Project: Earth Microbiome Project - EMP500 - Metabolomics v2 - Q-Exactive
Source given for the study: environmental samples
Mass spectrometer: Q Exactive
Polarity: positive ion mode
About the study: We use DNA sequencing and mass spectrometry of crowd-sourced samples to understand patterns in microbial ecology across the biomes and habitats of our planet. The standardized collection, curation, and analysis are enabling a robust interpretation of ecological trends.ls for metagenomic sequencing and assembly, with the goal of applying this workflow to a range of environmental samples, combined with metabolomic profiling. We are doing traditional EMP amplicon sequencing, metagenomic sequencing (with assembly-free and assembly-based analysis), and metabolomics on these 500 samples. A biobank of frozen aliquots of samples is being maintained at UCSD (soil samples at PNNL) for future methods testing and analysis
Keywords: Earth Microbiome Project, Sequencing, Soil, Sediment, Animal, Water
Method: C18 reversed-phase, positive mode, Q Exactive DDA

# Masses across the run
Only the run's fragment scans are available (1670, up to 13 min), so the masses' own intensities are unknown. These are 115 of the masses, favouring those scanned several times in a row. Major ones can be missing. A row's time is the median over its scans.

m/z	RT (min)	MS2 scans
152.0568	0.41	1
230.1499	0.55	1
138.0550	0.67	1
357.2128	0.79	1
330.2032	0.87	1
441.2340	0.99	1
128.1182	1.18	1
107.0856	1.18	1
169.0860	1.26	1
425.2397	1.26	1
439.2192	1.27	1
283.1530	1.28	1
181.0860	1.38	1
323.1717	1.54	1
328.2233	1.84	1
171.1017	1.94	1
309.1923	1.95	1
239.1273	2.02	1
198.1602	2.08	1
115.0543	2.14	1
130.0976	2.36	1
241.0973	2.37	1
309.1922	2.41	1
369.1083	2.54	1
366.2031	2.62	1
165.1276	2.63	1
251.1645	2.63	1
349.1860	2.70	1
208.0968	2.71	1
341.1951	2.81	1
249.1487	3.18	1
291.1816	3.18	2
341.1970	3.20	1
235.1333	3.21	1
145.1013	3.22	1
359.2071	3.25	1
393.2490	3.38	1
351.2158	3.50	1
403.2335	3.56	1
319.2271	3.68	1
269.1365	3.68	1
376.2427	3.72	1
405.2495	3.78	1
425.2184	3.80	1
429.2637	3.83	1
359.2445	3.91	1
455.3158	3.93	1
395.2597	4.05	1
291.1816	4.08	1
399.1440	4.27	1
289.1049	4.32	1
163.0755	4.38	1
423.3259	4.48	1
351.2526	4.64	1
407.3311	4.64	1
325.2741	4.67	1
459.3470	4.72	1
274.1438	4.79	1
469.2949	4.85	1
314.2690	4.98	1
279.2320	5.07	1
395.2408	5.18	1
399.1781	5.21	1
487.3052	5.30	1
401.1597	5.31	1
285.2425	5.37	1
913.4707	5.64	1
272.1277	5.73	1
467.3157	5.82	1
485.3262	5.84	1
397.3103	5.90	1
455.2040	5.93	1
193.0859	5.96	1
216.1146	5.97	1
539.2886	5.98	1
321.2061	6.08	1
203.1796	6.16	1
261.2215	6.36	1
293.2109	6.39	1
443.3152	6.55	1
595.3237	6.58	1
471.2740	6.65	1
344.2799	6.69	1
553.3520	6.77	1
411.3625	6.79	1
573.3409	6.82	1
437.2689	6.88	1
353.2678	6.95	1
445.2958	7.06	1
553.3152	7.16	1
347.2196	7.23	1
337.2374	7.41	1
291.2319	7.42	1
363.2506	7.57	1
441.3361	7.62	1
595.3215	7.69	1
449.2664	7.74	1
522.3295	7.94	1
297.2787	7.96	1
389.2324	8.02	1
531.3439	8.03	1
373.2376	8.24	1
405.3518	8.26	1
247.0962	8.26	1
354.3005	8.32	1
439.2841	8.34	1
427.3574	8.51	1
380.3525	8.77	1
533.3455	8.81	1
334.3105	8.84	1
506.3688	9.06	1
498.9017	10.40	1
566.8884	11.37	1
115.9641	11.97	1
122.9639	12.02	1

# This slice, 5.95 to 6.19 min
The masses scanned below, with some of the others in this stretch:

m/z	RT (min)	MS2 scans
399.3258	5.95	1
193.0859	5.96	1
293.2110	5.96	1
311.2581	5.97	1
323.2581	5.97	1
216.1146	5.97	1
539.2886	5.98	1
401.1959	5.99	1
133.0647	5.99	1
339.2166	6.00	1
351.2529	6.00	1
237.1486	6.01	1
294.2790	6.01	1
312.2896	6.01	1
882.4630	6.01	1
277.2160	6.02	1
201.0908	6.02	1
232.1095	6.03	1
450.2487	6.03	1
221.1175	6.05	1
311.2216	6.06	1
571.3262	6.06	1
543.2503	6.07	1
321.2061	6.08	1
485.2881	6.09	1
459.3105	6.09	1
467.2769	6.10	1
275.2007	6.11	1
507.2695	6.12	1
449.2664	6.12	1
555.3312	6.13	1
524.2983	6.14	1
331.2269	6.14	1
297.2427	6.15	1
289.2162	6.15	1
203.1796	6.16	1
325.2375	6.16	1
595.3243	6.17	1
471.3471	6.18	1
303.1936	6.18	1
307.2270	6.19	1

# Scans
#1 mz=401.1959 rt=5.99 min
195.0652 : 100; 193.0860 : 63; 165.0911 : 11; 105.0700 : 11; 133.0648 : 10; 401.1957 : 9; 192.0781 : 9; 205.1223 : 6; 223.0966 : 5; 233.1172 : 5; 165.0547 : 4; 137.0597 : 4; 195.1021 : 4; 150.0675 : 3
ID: Ion formula C23H29O6+; adduct and structure open.
Fragment ions:
- 105.0700: C8H9+
- 133.0648: C9H9O+
- 137.0597: C8H9O2+
- 165.0547: C9H9O3+
- 165.0911: C10H13O2+
- 193.0860: C11H13O3+
- 195.0652: C10H11O4+
- 205.1223: C13H17O2+
- 223.0966: C12H15O4+
- 233.1172: C14H17O3+
- 401.1957: precursor

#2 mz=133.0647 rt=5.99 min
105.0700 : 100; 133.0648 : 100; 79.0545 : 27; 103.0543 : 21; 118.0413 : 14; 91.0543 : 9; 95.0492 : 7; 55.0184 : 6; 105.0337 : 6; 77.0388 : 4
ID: Ion formula C9H9O+; adduct and structure open.
Fragment ions:
- 55.0184: C3H3O+ loss of C6H6
- 77.0388: C6H5+ loss of C3H4O
- 79.0545: C6H7+ loss of C3H2O
- 91.0543: C7H7+ loss of C2H2O
- 95.0492: C6H7O+ loss of C3H2
- 103.0543: C8H7+ loss of CH2O
- 105.0337: C7H5O+ loss of C2H4
- 105.0700: C8H9+ loss of CO
- 118.0413: C8H6O+•
- 133.0648: precursor

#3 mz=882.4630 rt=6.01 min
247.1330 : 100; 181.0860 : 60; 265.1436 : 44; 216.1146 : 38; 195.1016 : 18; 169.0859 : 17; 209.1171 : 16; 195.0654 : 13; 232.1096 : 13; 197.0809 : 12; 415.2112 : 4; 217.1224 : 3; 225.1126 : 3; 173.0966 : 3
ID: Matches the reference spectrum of 3,4-dimethyl-2,5-bis(3,4,5-trimethoxyphenyl)oxolane. Formula C24H32O7, ion [2M+NH4]+, structure COc1cc(C2OC(c3cc(OC)c(OC)c(OC)c3)C(C)C2C)cc(OC)c1OC. (Lignans, neolignans and related compounds > Furanoid lignans).
Fragment ions:
- 169.0859: C9H13O3+ (piece *c1cc(OC)c(OC)c(OC)c1)
- 173.0966: C12H13O+
- 181.0860: C10H13O3+
- 195.0654: C10H11O4+
- 195.1016: C11H15O3+
- 197.0809: C10H13O4+
- 209.1171: C12H17O3+
- 216.1146: C14H16O2+•
- 217.1224: C14H17O2+
- 225.1126: C12H17O4+
- 232.1096: C14H16O3+•
- 247.1330: C15H19O3+
- 265.1436: C15H21O4+ (piece *C1OC(c2cc(OC)c(OC)c(OC)c2)C(C)C1C)
- 415.2112: C24H31O6+

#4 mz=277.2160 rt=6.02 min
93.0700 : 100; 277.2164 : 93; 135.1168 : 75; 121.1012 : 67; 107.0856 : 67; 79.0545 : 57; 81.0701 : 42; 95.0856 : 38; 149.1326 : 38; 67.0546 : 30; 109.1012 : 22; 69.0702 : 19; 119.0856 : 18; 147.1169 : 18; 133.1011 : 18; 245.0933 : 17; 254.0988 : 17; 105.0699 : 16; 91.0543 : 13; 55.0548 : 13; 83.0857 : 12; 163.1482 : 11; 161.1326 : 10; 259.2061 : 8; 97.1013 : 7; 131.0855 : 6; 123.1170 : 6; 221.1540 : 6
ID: Ion formula C18H29O2+; adduct and structure open.
Fragment ions:
- 55.0548: C4H7+
- 67.0546: C5H7+
- 69.0702: C5H9+
- 79.0545: C6H7+
- 81.0701: C6H9+
- 83.0857: C6H11+
- 91.0543: C7H7+
- 93.0700: C7H9+
- 95.0856: C7H11+
- 97.1013: C7H13+
- 105.0699: C8H9+
- 107.0856: C8H11+
- 109.1012: C8H13+
- 119.0856: C9H11+
- 131.0855: C10H11+
- 149.1326: C11H17+
- 161.1326: C12H17+
- 163.1482: C12H19+
- 221.1540: C14H21O2+ loss of C4H8
- 259.2061: C18H27O+ loss of H2O
- 277.2164: precursor

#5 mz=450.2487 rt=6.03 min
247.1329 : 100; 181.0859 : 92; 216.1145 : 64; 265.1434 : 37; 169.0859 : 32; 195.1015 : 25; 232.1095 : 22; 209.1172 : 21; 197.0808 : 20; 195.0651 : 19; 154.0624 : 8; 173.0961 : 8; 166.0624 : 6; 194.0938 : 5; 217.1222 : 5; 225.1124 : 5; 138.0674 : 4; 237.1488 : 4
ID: Appears at about the same time as scan 3, and the two masses fit one molecule, C24H32O7, as [2M+NH4]+ there and [M+NH4]+ here. Putatively 3,4-dimethyl-2,5-bis(3,4,5-trimethoxyphenyl)oxolane (C24H32O7, [M+NH4]+): c1(OC)c(OC)cc(C2OC(c3cc(OC)c(OC)c(OC)c3)C(C)C2C)cc1OC. Class: Lignans, neolignans and related compounds > Furanoid lignans.
Fragment ions:
- 169.0859: C9H13O3+ (piece *c1cc(OC)c(OC)c(OC)c1)
- 173.0961: C12H13O+
- 181.0859: C10H13O3+
- 195.0651: C10H11O4+
- 195.1015: C11H15O3+
- 197.0808: C10H13O4+
- 209.1172: C12H17O3+
- 216.1145: C14H16O2+•
- 217.1222: C14H17O2+
- 225.1124: C12H17O4+
- 232.1095: C14H16O3+•
- 237.1488: C14H21O3+
- 247.1329: C15H19O3+
- 265.1434: C15H21O4+ (piece *C1OC(c2cc(OC)c(OC)c(OC)c2)C(C)C1C)

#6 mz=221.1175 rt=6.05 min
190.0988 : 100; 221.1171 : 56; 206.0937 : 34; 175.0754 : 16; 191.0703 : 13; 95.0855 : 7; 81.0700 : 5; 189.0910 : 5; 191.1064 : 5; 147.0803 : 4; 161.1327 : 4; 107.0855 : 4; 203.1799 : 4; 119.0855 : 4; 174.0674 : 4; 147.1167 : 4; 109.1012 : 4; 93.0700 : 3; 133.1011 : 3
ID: Ion formula C13H17O3+; adduct and structure open.
Fragment ions:
- 81.0700: C6H9+
- 95.0855: C7H11+
- 107.0855: C8H11+
- 147.0803: C10H11O+ loss of C3H6O2
- 175.0754: C11H11O2+ loss of C2H6O
- 189.0910: C12H13O2+ loss of CH4O
- 190.0988: C12H14O2+•
- 191.0703: C11H11O3+ loss of C2H6
- 191.1064: C12H15O2+ loss of CH2O
- 206.0937: C12H14O3+•
- 221.1171: precursor

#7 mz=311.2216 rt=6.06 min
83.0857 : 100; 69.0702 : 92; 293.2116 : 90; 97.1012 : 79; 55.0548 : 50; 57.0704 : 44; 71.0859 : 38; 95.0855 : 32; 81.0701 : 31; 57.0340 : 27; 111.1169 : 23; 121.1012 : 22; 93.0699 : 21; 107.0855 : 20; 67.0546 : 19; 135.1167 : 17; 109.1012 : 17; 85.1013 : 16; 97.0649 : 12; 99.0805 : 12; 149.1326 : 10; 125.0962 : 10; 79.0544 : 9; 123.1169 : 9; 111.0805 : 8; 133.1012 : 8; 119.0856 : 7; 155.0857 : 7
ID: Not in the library, but it fragments like FA 18:2;O offset by +13.9793 = +O -H2. 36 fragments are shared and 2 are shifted. Likely C18H30O4, observed as [M+H]+. Most simply CH2 oxidized to a carbonyl, position undetermined. The link is tentative.
Fragment ions:
- 55.0548: C4H7+
- 57.0704: C4H9+
- 67.0546: C5H7+
- 69.0702: C5H9+
- 71.0859: C5H11+
- 79.0544: C6H7+
- 81.0701: C6H9+
- 83.0857: C6H11+
- 85.1013: C6H13+
- 93.0699: C7H9+
- 95.0855: C7H11+
- 97.0649: C6H9O+
- 97.1012: C7H13+
- 99.0805: C6H11O+
- 107.0855: C8H11+
- 109.1012: C8H13+
- 111.0805: C7H11O+
- 111.1169: C8H15+
- 119.0856: C9H11+
- 125.0962: C8H13O+
- 149.1326: C11H17+
- 293.2116: C18H29O3+ loss of H2O

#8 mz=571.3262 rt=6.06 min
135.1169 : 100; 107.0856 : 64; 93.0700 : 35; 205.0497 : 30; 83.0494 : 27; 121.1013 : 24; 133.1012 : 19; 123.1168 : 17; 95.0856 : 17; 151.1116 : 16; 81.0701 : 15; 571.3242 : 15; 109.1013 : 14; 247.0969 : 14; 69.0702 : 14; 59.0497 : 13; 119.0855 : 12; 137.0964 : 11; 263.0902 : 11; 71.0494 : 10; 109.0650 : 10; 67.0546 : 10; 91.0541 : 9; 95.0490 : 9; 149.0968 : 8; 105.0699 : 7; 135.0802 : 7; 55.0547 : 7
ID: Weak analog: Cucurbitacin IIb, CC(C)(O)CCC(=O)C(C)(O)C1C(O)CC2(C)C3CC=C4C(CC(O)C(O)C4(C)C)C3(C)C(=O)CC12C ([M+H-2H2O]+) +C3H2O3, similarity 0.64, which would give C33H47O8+. Candidate ion formulas, none certain: C33H47O8+, score 0.85. Assuming C33H47O8+: fragment formulas: 247.0969 C14H15O4+, 205.0497 C11H9O4+, 151.1116 C10H15O+, 149.0968 C10H13O+, 137.0964 C9H13O+, 135.0802 C9H11O+, 119.0855 C9H11+, 109.1013 C8H13+, 109.0650 C7H9O+, 107.0856 C8H11+, 105.0699 C8H9+, 95.0856 C7H11+, 95.0490 C6H7O+, 93.0700 C7H9+, 91.0541 C7H7+, 83.0494 C5H7O+, 81.0701 C6H9+, 71.0494 C4H7O+, 69.0702 C5H9+, 67.0546 C5H7+, 59.0497 C3H7O+, 55.0547 C4H7+.

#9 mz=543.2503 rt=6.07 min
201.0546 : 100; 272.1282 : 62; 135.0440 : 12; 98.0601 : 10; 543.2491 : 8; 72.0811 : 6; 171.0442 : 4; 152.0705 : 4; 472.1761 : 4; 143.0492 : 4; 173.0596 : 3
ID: Ion formula C32H35N2O6+; adduct and structure open. Likely class: Benzodioxoles.
Fragment ions:
- 72.0811: C4H10N+
- 98.0601: C5H8NO+
- 135.0440: C8H7O2+
- 152.0705: C8H10NO2+
- 171.0442: C11H7O2+
- 201.0546: C12H9O3+
- 272.1282: C16H18NO3+
- 543.2491: precursor

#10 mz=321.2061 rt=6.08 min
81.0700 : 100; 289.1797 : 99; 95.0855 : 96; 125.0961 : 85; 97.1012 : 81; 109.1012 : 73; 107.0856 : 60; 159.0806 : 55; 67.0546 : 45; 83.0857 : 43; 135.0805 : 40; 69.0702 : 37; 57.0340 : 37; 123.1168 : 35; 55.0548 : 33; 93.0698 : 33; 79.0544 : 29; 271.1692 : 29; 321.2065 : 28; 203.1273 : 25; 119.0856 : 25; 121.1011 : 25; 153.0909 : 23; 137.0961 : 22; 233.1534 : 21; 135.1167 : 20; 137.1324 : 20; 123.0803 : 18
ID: Tentatively the lipid FA 18:5;O2 methyl ester (C19H28O4, [M+H]+).
Fragment ions:
- 55.0548: C4H7+
- 57.0340: C3H5O+
- 67.0546: C5H7+
- 69.0702: C5H9+
- 79.0544: C6H7+
- 81.0700: C6H9+
- 83.0857: C6H11+
- 93.0698: C7H9+
- 95.0855: C7H11+
- 97.1012: C7H13+
- 107.0856: C8H11+
- 109.1012: C8H13+
- 119.0856: C9H11+
- 123.0803: C8H11O+
- 125.0961: C8H13O+
- 135.0805: C9H11O+
- 137.0961: C9H13O+
- 137.1324: C10H17+
- 153.0909: C9H13O2+
- 159.0806: C11H11O+
- 203.1273: C10H19O4+
- 233.1534: C15H21O2+ loss of C4H8O2
- 271.1692: C18H23O2+
- 289.1797: C18H25O3+ loss of CH4O
- 321.2065: precursor

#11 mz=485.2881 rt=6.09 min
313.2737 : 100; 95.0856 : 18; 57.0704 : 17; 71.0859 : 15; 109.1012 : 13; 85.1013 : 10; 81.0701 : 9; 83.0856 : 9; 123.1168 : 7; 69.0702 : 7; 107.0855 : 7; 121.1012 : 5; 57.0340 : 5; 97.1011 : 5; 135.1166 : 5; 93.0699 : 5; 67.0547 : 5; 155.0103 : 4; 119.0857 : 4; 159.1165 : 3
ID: Tentatively the lipid LPG 16:0 (C22H45O9P, [M+H]+).
Fragment ions:
- 57.0340: C3H5O+
- 57.0704: C4H9+
- 67.0547: C5H7+
- 69.0702: C5H9+
- 71.0859: C5H11+
- 81.0701: C6H9+
- 83.0856: C6H11+
- 85.1013: C6H13+
- 93.0699: C7H9+
- 95.0856: C7H11+
- 97.1011: C7H13+
- 107.0855: C8H11+
- 109.1012: C8H13+
- 155.0103: C3H8O5P+
- 313.2737: C19H37O3+

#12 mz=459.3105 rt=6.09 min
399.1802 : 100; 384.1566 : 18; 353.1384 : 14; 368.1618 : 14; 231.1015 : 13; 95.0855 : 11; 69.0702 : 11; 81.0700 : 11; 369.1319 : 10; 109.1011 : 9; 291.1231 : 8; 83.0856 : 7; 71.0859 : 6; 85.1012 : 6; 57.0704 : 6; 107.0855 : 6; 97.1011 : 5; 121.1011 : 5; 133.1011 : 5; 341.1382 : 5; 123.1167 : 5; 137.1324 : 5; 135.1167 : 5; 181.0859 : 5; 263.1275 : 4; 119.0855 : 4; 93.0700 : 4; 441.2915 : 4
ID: Tentative composition C28H43O5+. Some main peaks are unassigned, so the spectrum may be mixed.

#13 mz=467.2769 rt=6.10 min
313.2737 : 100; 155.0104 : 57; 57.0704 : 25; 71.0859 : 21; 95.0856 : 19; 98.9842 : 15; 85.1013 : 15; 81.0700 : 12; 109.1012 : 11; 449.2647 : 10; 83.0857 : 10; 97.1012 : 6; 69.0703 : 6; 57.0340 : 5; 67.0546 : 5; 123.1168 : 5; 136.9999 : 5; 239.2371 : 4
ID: Comes out with scan 11, and together they fit one molecule, C22H45O9P, as [M+H]+ there and [M+H-H2O]+ here. So this ion is probably C22H44O8P+.
Fragment ions:
- 57.0340: C3H5O+
- 57.0704: C4H9+
- 67.0546: C5H7+
- 69.0703: C5H9+
- 71.0859: C5H11+
- 81.0700: C6H9+
- 83.0857: C6H11+
- 85.1013: C6H13+
- 95.0856: C7H11+
- 97.1012: C7H13+
- 98.9842: H4O4P+
- 109.1012: C8H13+
- 136.9999: C3H6O4P+
- 155.0104: C3H8O5P+
- 239.2371: C16H31O+
- 313.2737: C19H37O3+

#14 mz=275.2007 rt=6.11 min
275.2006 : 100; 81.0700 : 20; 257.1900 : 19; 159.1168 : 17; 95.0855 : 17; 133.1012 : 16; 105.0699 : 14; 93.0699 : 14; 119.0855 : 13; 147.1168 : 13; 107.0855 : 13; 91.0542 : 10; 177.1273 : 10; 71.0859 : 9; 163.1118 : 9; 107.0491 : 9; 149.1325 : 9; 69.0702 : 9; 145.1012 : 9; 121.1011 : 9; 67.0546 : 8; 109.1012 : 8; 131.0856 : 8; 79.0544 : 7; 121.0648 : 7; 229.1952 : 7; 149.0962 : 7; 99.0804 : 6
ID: Ion formula C18H27O2+; adduct and structure open.
Fragment ions:
- 67.0546: C5H7+
- 69.0702: C5H9+
- 71.0859: C5H11+
- 79.0544: C6H7+
- 81.0700: C6H9+
- 91.0542: C7H7+
- 93.0699: C7H9+
- 95.0855: C7H11+
- 99.0804: C6H11O+
- 105.0699: C8H9+
- 107.0491: C7H7O+
- 107.0855: C8H11+
- 109.1012: C8H13+
- 119.0855: C9H11+
- 121.0648: C8H9O+
- 131.0856: C10H11+
- 145.1012: C11H13+
- 149.0962: C10H13O+
- 149.1325: C11H17+
- 159.1168: C12H15+
- 163.1118: C11H15O+
- 177.1273: C12H17O+ loss of C6H10O
- 229.1952: C17H25+ loss of CH2O2
- 257.1900: C18H25O+ loss of H2O
- 275.2006: precursor

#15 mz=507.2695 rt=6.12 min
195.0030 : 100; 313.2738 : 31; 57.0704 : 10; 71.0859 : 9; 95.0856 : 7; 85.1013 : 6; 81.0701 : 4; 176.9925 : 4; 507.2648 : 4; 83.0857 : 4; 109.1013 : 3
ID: Elutes with scan 11, and together they fit one molecule, C22H45O9P, as [M+H]+ there and [M+Na]+ here. Likely the lipid LPG 16:0 (C22H45O9P, [M+Na]+).
Fragment ions:
- 57.0704: C4H9+
- 71.0859: C5H11+
- 81.0701: C6H9+
- 85.1013: C6H13+
- 95.0856: C7H11+
- 176.9925: C3H7NaO5P+
- 195.0030: C3H9NaO6P+
- 313.2738: C19H37O3+
- 507.2648: precursor

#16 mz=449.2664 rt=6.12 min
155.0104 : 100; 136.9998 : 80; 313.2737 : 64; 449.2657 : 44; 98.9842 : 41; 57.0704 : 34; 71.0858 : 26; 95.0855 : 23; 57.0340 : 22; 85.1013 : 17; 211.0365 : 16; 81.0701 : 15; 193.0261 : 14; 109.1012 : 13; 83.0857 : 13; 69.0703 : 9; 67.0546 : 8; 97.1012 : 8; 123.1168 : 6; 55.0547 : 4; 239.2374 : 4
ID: Ion formula C22H42O7P+; adduct and structure open. Another ion of the same compound would help confirm this.
Fragment ions:
- 57.0340: C3H5O+
- 57.0704: C4H9+
- 67.0546: C5H7+
- 69.0703: C5H9+
- 71.0858: C5H11+
- 81.0701: C6H9+
- 83.0857: C6H11+
- 85.1013: C6H13+
- 95.0855: C7H11+
- 97.1012: C7H13+
- 98.9842: H4O4P+
- 109.1012: C8H13+
- 136.9998: C3H6O4P+
- 155.0104: C3H8O5P+
- 193.0261: C6H10O5P+
- 211.0365: C6H12O6P+
- 313.2737: C19H37O3+
- 449.2657: precursor

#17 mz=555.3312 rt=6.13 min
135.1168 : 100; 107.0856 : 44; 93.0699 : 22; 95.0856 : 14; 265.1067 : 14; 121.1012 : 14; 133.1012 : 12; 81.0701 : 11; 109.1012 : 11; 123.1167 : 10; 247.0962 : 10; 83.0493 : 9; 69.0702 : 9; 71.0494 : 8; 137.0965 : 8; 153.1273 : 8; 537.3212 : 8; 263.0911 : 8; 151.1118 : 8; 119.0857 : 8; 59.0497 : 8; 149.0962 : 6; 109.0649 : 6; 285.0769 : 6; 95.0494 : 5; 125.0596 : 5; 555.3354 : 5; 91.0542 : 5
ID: Formula only (level 4): ion C33H47O7+; adduct uncertain.
Fragment ions:
- 59.0497: C3H7O+
- 69.0702: C5H9+
- 71.0494: C4H7O+
- 81.0701: C6H9+
- 83.0493: C5H7O+
- 91.0542: C7H7+
- 93.0699: C7H9+
- 95.0494: C6H7O+
- 95.0856: C7H11+
- 107.0856: C8H11+
- 109.0649: C7H9O+
- 109.1012: C8H13+
- 119.0857: C9H11+
- 125.0596: C7H9O2+
- 137.0965: C9H13O+
- 149.0962: C10H13O+
- 151.1118: C10H15O+
- 153.1273: C10H17O+
- 247.0962: C14H15O4+
- 263.0911: C14H15O5+
- 265.1067: C14H17O5+
- 537.3212: C33H45O6+ loss of H2O
- 555.3354: precursor

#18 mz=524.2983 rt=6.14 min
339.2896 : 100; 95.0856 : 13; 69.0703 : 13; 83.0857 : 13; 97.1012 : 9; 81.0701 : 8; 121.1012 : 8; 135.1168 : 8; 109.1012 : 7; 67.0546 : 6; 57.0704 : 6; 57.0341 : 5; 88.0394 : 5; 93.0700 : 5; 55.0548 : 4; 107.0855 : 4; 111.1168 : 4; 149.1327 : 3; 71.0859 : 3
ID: Ion formula C24H47NO9P+; adduct and structure open. Likely class: Glycerophospholipids.
Fragment ions:
- 55.0548: C4H7+
- 57.0341: C3H5O+
- 57.0704: C4H9+
- 67.0546: C5H7+
- 69.0703: C5H9+
- 81.0701: C6H9+
- 83.0857: C6H11+
- 88.0394: C3H6NO2+
- 93.0700: C7H9+
- 95.0856: C7H11+
- 97.1012: C7H13+
- 107.0855: C8H11+
- 109.1012: C8H13+
- 339.2896: C21H39O3+

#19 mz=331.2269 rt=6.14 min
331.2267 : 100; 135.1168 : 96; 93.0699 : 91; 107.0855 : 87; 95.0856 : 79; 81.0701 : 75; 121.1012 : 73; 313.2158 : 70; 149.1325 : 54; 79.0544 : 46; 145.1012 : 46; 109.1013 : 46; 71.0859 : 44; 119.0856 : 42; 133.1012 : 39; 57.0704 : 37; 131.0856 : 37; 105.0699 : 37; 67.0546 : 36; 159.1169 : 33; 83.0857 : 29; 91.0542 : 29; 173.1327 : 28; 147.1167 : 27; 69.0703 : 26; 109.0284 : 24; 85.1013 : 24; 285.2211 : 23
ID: Ion formula C21H31O3+; adduct and structure open.
Fragment ions:
- 57.0704: C4H9+
- 67.0546: C5H7+
- 69.0703: C5H9+
- 71.0859: C5H11+
- 79.0544: C6H7+
- 81.0701: C6H9+
- 83.0857: C6H11+
- 85.1013: C6H13+
- 91.0542: C7H7+
- 93.0699: C7H9+
- 95.0856: C7H11+
- 105.0699: C8H9+
- 107.0855: C8H11+
- 109.0284: C6H5O2+
- 109.1013: C8H13+
- 119.0856: C9H11+
- 131.0856: C10H11+
- 145.1012: C11H13+
- 149.1325: C11H17+
- 159.1169: C12H15+
- 173.1327: C13H17+
- 285.2211: C20H29O+ loss of CH2O2
- 313.2158: C21H29O2+ loss of H2O
- 331.2267: precursor

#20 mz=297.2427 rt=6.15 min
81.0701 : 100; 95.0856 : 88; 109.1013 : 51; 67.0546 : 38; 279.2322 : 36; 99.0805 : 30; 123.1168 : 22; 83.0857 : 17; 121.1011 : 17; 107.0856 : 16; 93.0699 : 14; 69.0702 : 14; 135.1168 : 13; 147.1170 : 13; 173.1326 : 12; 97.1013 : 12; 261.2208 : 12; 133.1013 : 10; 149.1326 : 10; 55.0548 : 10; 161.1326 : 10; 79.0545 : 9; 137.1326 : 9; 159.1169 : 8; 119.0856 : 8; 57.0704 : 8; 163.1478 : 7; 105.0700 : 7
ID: Tentatively the lipid FA 18:1;O2 (C18H34O4, [M+H-H2O]+).
Fragment ions:
- 55.0548: C4H7+
- 57.0704: C4H9+
- 67.0546: C5H7+
- 69.0702: C5H9+
- 79.0545: C6H7+
- 81.0701: C6H9+
- 83.0857: C6H11+
- 93.0699: C7H9+
- 95.0856: C7H11+
- 97.1013: C7H13+
- 99.0805: C6H11O+
- 105.0700: C8H9+
- 107.0856: C8H11+
- 109.1013: C8H13+
- 119.0856: C9H11+
- 137.1326: C10H17+
- 149.1326: C11H17+
- 159.1169: C12H15+
- 161.1326: C12H17+
- 163.1478: C12H19+
- 261.2208: C18H29O+ loss of 2 H2O
- 279.2322: C18H31O2+ loss of H2O

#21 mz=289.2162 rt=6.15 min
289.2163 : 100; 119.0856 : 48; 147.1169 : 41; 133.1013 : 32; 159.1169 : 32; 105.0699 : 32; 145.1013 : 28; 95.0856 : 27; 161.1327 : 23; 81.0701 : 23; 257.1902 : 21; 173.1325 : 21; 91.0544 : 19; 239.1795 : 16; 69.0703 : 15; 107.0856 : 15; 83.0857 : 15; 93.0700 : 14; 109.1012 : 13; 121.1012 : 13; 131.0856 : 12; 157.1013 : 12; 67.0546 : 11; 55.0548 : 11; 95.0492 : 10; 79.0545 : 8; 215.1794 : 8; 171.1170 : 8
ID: Ion formula C19H29O2+; adduct and structure open.
Fragment ions:
- 55.0548: C4H7+
- 67.0546: C5H7+
- 69.0703: C5H9+
- 79.0545: C6H7+
- 81.0701: C6H9+
- 83.0857: C6H11+
- 91.0544: C7H7+
- 93.0700: C7H9+
- 95.0492: C6H7O+
- 95.0856: C7H11+
- 105.0699: C8H9+
- 107.0856: C8H11+
- 109.1012: C8H13+
- 119.0856: C9H11+
- 131.0856: C10H11+
- 145.1013: C11H13+
- 157.1013: C12H13+
- 159.1169: C12H15+
- 161.1327: C12H17+
- 171.1170: C13H15+
- 173.1325: C13H17+
- 215.1794: C16H23+ loss of C3H6O2
- 239.1795: C18H23+
- 257.1902: C18H25O+ loss of CH4O
- 289.2163: precursor

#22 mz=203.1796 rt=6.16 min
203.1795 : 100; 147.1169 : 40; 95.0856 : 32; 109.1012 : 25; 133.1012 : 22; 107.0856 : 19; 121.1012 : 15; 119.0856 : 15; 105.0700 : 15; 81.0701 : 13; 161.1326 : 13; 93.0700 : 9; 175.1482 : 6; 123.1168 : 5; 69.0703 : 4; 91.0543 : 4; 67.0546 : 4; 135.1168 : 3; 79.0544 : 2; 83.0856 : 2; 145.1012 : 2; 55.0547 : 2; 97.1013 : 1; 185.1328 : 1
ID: Ion formula C15H23+; adduct and structure open.
Fragment ions:
- 55.0547: C4H7+
- 67.0546: C5H7+
- 69.0703: C5H9+
- 79.0544: C6H7+
- 81.0701: C6H9+
- 83.0856: C6H11+
- 91.0543: C7H7+
- 93.0700: C7H9+
- 95.0856: C7H11+
- 105.0700: C8H9+ loss of C7H14
- 107.0856: C8H11+ loss of C7H12
- 109.1012: C8H13+ loss of C7H10
- 119.0856: C9H11+ loss of C6H12
- 145.1012: C11H13+ loss of C4H10
- 161.1326: C12H17+ loss of C3H6
- 175.1482: C13H19+ loss of C2H4
- 203.1795: precursor

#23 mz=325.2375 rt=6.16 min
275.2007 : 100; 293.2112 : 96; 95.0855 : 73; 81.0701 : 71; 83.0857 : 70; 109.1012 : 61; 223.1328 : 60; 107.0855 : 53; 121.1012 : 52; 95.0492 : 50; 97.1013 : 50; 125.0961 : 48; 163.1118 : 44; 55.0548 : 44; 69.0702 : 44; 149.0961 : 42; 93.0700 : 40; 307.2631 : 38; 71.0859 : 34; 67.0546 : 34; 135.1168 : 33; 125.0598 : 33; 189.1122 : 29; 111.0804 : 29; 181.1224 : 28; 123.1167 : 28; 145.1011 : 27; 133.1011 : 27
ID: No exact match. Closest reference: FA 18:2;O ([M+H]+ 297.2424), shifted by +27.9949 (+CO). 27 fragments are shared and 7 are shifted. Likely C19H32O4, observed as [M+H]+. The scaffold is a hypothesis.
Fragment ions:
- 55.0548: C4H7+
- 67.0546: C5H7+
- 69.0702: C5H9+
- 71.0859: C5H11+
- 81.0701: C6H9+
- 83.0857: C6H11+
- 93.0700: C7H9+
- 95.0492: C6H7O+
- 95.0855: C7H11+
- 97.1013: C7H13+
- 107.0855: C8H11+
- 109.1012: C8H13+
- 111.0804: C7H11O+
- 125.0598: C7H9O2+
- 125.0961: C8H13O+
- 145.1011: C11H13+
- 149.0961: C10H13O+
- 163.1118: C11H15O+
- 181.1224: C11H17O2+
- 189.1122: C9H17O4+

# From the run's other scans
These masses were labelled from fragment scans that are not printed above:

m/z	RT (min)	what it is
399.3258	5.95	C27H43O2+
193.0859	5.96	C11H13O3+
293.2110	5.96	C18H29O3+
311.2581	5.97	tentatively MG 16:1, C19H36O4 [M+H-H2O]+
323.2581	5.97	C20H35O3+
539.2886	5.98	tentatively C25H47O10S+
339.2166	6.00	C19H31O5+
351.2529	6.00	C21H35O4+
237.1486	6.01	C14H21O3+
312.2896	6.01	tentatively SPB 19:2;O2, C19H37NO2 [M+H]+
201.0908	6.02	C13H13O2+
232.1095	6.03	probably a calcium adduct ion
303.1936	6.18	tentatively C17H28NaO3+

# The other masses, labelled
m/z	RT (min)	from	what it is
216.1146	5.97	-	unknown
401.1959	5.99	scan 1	C23H29O6+
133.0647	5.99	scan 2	C9H9O+
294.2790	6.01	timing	probably [M+H-H2O]+ of the molecule that gives 312.2896 (tentatively SPB 19:2;O2)
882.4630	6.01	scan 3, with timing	probably [2M+NH4]+ of the molecule that gives 450.2487 (C24H32O7)
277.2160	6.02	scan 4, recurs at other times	C18H29O2+ (perhaps background, or a peak's tail)
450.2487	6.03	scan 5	putatively 3,4-dimethyl-2,5-bis(3,4,5-trimethoxyphenyl)oxolane, C24H32O7 [M+NH4]+
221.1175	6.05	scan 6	C13H17O3+
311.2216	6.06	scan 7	probably C18H30O4 [M+H]+
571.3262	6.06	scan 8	unknown
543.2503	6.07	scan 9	C32H35N2O6+
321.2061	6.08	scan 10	tentatively FA 18:5;O2 methyl ester, C19H28O4 [M+H]+
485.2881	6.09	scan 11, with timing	probably [M+H]+ of the molecule that gives 507.2695 (likely LPG 16:0)
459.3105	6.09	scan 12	tentatively C28H43O5+ (the spectrum may be mixed)
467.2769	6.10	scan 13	tentatively C22H44O8P+
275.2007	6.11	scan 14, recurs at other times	C18H27O2+ (perhaps background, or a peak's tail)
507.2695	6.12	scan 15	likely LPG 16:0, C22H45O9P [M+Na]+
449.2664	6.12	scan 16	probably C22H42O7P+
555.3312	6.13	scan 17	C33H47O7+
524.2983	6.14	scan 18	C24H47NO9P+
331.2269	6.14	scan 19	C21H31O3+
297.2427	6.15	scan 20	tentatively FA 18:1;O2, C18H34O4 [M+H-H2O]+
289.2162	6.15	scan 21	C19H29O2+
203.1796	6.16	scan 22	C15H23+
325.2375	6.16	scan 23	probably C19H32O4 [M+H]+
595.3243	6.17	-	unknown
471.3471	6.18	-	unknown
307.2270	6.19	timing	probably [M+H-H2O]+ of the molecule that gives 325.2375 (C19H32O4)

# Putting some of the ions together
- At 6.01 min, 2 masses probably come from one molecule, tentatively SPB 19:2;O2 (C19H37NO2): 312.2896 [M+H]+ and 294.2790 [M+H-H2O]+.
- At 6.03 min, 2 masses probably come from one molecule, putatively 3,4-dimethyl-2,5-bis(3,4,5-trimethoxyphenyl)oxolane (C24H32O7): 450.2487 [M+NH4]+ and 882.4630 [2M+NH4]+.
- At 6.12 min, 2 masses probably come from one molecule, likely LPG 16:0 (C22H45O9P): 507.2695 [M+Na]+ and 485.2881 [M+H]+.
- At 6.16 min, 2 masses probably come from one molecule, C19H32O4: 325.2375 [M+H]+ and 307.2270 [M+H-H2O]+.